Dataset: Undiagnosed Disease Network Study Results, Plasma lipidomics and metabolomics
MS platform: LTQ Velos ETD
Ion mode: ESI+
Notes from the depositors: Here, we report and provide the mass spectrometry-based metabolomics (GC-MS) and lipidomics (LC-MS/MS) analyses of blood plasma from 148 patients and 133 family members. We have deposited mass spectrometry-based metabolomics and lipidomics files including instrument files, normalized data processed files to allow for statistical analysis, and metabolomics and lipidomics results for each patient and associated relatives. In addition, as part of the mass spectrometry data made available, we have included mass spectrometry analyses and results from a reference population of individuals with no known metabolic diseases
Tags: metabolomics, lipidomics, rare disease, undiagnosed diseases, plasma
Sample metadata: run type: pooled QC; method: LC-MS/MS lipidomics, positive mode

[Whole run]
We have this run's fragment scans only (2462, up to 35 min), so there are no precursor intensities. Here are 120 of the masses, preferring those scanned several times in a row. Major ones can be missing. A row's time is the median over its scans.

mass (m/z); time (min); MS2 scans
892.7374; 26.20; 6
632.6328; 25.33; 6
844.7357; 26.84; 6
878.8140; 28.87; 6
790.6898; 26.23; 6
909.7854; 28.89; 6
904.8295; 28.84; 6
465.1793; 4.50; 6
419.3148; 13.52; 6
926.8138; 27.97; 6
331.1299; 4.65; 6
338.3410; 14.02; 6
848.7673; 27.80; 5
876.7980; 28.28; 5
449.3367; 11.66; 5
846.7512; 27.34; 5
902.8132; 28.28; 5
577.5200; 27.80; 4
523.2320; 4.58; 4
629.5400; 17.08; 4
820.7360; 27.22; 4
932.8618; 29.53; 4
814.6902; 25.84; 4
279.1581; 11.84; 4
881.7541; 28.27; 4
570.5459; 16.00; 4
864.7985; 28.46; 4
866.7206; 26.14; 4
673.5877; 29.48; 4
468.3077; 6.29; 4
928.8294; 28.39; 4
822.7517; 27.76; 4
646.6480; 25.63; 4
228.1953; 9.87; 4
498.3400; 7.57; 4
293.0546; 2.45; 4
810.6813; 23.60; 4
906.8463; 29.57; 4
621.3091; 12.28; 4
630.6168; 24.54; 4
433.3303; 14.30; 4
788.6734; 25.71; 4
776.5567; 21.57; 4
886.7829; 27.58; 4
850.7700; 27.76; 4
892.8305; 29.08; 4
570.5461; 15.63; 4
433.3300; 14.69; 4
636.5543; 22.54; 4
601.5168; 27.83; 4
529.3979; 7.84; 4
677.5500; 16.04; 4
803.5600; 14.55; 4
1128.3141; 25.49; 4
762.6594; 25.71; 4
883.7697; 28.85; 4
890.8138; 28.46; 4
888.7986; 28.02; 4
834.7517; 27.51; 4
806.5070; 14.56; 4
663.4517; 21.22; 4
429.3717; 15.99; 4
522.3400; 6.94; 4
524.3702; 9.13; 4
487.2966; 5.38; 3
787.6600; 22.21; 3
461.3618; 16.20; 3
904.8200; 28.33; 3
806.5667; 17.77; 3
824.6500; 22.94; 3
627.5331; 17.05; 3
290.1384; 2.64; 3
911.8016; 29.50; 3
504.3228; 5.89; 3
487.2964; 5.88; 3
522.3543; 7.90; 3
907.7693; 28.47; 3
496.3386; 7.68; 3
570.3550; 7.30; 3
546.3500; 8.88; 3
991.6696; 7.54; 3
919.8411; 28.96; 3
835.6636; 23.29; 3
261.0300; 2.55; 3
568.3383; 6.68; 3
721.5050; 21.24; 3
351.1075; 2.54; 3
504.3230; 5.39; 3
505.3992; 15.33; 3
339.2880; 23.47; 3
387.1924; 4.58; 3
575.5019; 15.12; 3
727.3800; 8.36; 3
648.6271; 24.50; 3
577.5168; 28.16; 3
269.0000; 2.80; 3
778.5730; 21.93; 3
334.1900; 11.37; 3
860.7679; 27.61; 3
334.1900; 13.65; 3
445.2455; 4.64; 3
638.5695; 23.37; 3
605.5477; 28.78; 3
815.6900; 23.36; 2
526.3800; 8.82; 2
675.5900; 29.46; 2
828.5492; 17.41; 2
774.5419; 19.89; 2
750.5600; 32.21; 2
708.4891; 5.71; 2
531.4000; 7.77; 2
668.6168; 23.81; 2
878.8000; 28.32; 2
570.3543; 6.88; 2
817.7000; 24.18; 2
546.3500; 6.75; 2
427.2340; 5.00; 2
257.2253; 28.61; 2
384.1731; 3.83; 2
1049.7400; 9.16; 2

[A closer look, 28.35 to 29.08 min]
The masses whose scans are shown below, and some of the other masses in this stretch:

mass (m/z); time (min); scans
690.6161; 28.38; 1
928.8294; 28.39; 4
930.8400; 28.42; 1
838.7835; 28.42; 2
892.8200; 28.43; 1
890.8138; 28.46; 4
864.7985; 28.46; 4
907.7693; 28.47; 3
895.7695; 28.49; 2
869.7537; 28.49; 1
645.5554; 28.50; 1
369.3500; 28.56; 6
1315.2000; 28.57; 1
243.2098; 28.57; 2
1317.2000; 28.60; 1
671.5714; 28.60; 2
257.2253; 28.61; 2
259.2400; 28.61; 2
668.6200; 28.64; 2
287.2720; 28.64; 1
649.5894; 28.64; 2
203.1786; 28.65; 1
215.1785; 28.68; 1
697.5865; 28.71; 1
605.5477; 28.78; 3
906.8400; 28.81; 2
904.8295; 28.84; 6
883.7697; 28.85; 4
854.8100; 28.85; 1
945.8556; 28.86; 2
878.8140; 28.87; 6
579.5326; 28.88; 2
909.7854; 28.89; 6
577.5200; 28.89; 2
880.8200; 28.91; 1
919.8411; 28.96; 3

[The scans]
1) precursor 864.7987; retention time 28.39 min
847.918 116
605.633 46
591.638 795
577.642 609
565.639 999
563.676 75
Composition C54H106NO6+; not identified further. A better scan would help confirm this.

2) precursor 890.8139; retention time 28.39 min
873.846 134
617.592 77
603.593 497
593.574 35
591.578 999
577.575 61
Composition C56H108NO6+; not identified further. A better scan would help confirm this.

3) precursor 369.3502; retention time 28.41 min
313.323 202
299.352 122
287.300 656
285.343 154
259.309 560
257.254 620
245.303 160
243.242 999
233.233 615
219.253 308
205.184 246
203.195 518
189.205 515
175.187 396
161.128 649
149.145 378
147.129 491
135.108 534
Composition C27H45+; not identified further. A better scan would help confirm this. Much of the strong signal is not assigned to this ion.

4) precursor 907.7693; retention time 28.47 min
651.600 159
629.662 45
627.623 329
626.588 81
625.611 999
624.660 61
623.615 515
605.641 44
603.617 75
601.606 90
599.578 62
Composition C57H104NaO6+; not identified further. A better scan would help confirm this.

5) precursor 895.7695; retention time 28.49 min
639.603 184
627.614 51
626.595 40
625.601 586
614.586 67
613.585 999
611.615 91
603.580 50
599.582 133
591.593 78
Composition C56H104NaO6+; not identified further. A better scan would help confirm this.

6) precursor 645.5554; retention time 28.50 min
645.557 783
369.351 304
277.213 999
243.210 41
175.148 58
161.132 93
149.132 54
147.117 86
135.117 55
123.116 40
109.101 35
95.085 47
Tentatively the lipid CE 16:1 (C43H74O2, [M+Na]+).
Peak formulas, by exact mass:
- m/z 95.085 C7H11+
- m/z 123.116 C9H15+
- m/z 135.117 C10H15+
- m/z 147.117 C11H15+
- m/z 149.132 C11H17+
- m/z 161.132 C12H17+
- m/z 175.148 C13H19+
- m/z 243.210 C18H27+
- m/z 277.213 C16H30NaO2+
- m/z 369.351 C27H45+
- m/z 645.557 precursor

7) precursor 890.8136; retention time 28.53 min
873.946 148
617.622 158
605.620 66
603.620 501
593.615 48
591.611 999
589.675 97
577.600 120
Composition C56H108NO6+; not identified further. A better scan would help confirm this.

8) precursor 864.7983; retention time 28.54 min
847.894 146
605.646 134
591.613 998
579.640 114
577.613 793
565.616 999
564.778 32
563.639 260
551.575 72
Composition C54H106NO6+; not identified further. A better scan would help confirm this.
Peak formulas, by exact mass:
- m/z 551.575 C37H75O2+

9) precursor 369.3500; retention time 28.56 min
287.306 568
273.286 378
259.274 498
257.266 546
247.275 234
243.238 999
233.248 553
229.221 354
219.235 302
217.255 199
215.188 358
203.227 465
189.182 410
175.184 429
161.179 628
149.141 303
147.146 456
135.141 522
Composition C27H45+; not identified further. A better scan would help confirm this. Much of the strong signal is not assigned to this ion.

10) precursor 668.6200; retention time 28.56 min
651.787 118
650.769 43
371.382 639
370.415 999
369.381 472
Tentative composition C41H82NO5+. A better scan would help confirm this.

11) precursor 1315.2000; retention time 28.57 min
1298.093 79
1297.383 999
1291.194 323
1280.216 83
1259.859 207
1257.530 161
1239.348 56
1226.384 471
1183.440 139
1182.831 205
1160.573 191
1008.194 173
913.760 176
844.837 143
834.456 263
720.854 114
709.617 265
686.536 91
Composition C90H156NO4+; not identified further. This ion alone may not settle the call.

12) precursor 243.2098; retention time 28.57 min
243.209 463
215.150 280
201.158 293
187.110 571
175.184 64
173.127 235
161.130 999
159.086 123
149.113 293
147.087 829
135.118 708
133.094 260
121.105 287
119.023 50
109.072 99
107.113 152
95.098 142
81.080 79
Composition C18H27+; not identified further. A better scan would help confirm this. Much of the strong signal is not assigned to this ion.

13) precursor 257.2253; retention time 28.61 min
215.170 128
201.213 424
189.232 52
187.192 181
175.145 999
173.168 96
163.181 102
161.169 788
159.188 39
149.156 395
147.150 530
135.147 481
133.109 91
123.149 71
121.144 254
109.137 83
Composition C19H29+; not identified further. A better scan would help confirm this. Much of the strong signal is not assigned to this ion.

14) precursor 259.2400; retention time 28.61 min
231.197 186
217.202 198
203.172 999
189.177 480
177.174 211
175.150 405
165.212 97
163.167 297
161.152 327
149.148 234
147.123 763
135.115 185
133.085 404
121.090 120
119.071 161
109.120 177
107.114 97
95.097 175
Composition C19H31+; not identified further. A better scan would help confirm this. Much of the strong signal is not assigned to this ion.

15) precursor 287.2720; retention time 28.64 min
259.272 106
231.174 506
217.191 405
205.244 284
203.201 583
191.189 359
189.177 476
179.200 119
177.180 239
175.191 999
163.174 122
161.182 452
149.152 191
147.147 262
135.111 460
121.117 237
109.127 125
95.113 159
Composition C21H35+; not identified further. A better scan would help confirm this. Much of the strong signal is not assigned to this ion.

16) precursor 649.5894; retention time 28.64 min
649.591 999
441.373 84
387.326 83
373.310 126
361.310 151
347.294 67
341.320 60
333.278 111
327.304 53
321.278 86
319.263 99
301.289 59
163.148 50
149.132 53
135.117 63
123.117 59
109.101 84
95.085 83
Tentatively the lipid CE 18:2 (C45H76O2, [M+H]+).
Peak formulas, by exact mass:
- m/z 95.085 C7H11+
- m/z 109.101 C8H13+
- m/z 123.117 C9H15+
- m/z 135.117 C10H15+
- m/z 149.132 C11H17+
- m/z 163.148 C12H19+
- m/z 301.289 C22H37+
- m/z 319.263 C21H35O2+
- m/z 321.278 C21H37O2+
- m/z 327.304 C24H39+
- m/z 333.278 C22H37O2+
- m/z 341.320 C25H41+
- m/z 347.294 C23H39O2+
- m/z 361.310 C24H41O2+
- m/z 373.310 C25H41O2+
- m/z 387.326 C26H43O2+
- m/z 441.373 C30H49O2+
- m/z 649.591 precursor

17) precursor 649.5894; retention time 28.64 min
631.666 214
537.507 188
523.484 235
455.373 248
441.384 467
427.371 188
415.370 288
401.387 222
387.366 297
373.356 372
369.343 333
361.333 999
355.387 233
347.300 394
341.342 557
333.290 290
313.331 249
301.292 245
Tentative composition C45H77O2+. A better scan would help confirm this. Much of the strong signal is not assigned to this ion.

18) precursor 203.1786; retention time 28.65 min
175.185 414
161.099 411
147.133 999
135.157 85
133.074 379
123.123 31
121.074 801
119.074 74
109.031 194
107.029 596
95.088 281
Tentative composition C15H23+. A better scan would help confirm this. Much of the strong signal is not assigned to this ion.

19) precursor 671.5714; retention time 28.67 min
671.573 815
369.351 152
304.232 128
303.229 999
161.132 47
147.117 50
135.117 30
Appears at about the same time as scan 16, and together they fit one molecule, C45H76O2, as [M+H]+ there and [M+Na]+ here. Tentatively the lipid CE 18:2 (C45H76O2, [M+Na]+).
Peak formulas, by exact mass:
- m/z 147.117 C11H15+
- m/z 161.132 C12H17+
- m/z 303.229 C18H32NaO2+
- m/z 369.351 C27H45+
- m/z 671.573 precursor

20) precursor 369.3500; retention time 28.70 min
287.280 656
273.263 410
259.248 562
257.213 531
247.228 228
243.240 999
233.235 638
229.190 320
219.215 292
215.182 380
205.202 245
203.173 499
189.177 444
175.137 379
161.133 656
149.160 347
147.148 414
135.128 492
Composition C27H45+; not identified further. A better scan would help confirm this. Much of the strong signal is not assigned to this ion.

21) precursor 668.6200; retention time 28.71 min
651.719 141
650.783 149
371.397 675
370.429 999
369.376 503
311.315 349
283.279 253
Tentative composition C41H82NO5+. A better scan would help confirm this.

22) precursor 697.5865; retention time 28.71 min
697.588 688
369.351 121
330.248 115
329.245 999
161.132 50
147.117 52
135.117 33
C47H78NaO2+; most likely C47H78O2 as [M+Na]+. No structure assigned.
Peak formulas, by exact mass:
- m/z 147.117 C11H15+
- m/z 161.132 C12H17+
- m/z 329.245 C20H34NaO2+
- m/z 369.351 C27H45+
- m/z 697.588 precursor

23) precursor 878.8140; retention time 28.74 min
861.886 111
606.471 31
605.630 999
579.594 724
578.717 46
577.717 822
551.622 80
Composition C55H108NO6+; not identified further. A better scan would help confirm this.

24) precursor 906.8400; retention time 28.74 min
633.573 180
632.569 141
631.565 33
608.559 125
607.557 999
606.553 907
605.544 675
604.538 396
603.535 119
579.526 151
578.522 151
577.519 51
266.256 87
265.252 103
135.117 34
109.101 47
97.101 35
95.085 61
Composition C57H110NO6+; not identified further. What was isolated is the M+2 isotope of that ion.

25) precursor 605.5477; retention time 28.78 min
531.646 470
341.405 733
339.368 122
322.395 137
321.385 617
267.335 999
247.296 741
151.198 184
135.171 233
Composition C39H73O4+; not identified further. A better scan would help confirm this.

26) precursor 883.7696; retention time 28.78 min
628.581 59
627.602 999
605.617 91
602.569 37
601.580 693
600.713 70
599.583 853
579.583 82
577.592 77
Composition C55H104NaO6+; not identified further. A better scan would help confirm this.

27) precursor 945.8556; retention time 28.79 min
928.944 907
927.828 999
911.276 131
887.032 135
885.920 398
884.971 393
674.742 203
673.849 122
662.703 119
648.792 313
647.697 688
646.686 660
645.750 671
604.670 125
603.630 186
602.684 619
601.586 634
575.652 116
Tentative composition C59H113N2O6+. This ion alone may not settle the call.

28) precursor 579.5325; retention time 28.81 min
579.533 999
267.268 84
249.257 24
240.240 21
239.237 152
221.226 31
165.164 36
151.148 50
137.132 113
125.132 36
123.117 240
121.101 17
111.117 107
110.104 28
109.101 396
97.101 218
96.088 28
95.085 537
Tentative composition C37H71O4+.
Peak formulas, by exact mass:
- m/z 95.085 C7H11+
- m/z 97.101 C7H13+
- m/z 109.101 C8H13+
- m/z 111.117 C8H15+
- m/z 123.117 C9H15+
- m/z 125.132 C9H17+
- m/z 137.132 C10H17+
- m/z 151.148 C11H19+
- m/z 165.164 C12H21+
- m/z 221.226 C16H29+
- m/z 239.237 C16H31O+
- m/z 249.257 C18H33+
- m/z 267.268 C18H35O+
- m/z 579.533 precursor

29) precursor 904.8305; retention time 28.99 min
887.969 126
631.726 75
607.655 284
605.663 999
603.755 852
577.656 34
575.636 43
Tentative composition C57H110NO6+. A better scan would help confirm this.

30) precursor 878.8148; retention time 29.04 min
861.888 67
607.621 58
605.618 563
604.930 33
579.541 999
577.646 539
Tentative composition C55H108NO6+.

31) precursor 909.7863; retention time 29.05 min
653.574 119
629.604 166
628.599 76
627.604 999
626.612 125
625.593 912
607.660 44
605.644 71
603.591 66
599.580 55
C57H106NaO6+; most likely C57H106O6 as [M+Na]+. No structure assigned. A better scan would help confirm this.
Peak formulas, by exact mass:
- m/z 625.593 C43H77O2+
- m/z 629.604 C39H81O5+

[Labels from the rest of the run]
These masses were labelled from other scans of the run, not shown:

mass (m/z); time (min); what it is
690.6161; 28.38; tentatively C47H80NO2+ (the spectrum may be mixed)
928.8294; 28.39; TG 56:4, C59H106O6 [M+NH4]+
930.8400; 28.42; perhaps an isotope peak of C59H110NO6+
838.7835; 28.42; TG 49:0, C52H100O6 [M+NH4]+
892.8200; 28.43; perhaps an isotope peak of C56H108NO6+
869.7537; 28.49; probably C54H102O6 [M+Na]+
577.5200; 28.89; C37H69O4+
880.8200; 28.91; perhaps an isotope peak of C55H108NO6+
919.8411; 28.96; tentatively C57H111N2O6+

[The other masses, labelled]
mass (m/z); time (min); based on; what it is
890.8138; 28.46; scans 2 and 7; probably C56H108NO6+
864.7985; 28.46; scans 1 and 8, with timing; probably [M+NH4]+ of the molecule that gives 869.7537 (C54H102O6)
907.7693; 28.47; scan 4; probably C57H104NaO6+
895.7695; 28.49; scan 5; probably C56H104NaO6+
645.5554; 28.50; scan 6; tentatively CE 16:1, C43H74O2 [M+Na]+
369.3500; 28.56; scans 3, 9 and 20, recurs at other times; probably C27H45+ (the spectrum may be mixed) (perhaps background, or a peak's tail)
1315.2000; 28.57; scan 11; probably C90H156NO4+
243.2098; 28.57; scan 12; probably C18H27+ (the spectrum may be mixed)
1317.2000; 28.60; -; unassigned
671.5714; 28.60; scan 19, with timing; probably [M+Na]+ of the molecule that gives 649.5894 (tentatively CE 18:2)
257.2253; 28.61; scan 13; probably C19H29+ (the spectrum may be mixed)
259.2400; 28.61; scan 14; probably C19H31+ (the spectrum may be mixed)
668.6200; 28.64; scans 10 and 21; tentatively C41H82NO5+
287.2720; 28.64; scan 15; probably C21H35+ (the spectrum may be mixed)
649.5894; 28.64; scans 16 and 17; tentatively CE 18:2, C45H76O2 [M+H]+
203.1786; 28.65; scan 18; tentatively C15H23+ (the spectrum may be mixed)
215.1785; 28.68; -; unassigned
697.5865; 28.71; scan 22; probably C47H78O2 [M+Na]+
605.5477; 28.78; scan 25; probably C39H73O4+
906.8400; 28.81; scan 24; perhaps an isotope peak of C57H110NO6+
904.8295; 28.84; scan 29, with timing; probably [M+NH4]+ of the molecule that gives 909.7854 (C57H106O6)
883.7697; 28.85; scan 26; probably C55H104NaO6+
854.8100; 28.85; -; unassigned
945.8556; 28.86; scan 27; tentatively C59H113N2O6+
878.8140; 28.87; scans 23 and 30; probably C55H108NO6+
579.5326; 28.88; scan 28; tentatively C37H71O4+
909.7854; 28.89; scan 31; probably C57H106O6 [M+Na]+

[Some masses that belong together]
- At 28.49 min, 2 masses probably come from one molecule, C54H102O6: 869.7537 [M+Na]+ and 864.7985 [M+NH4]+.
- At 28.64 min, 2 masses probably come from one molecule, tentatively CE 18:2 (C45H76O2): 649.5894 [M+H]+ and 671.5714 [M+Na]+.
- At 28.89 min, 2 masses probably come from one molecule, C57H106O6: 909.7854 [M+Na]+ and 904.8295 [M+NH4]+.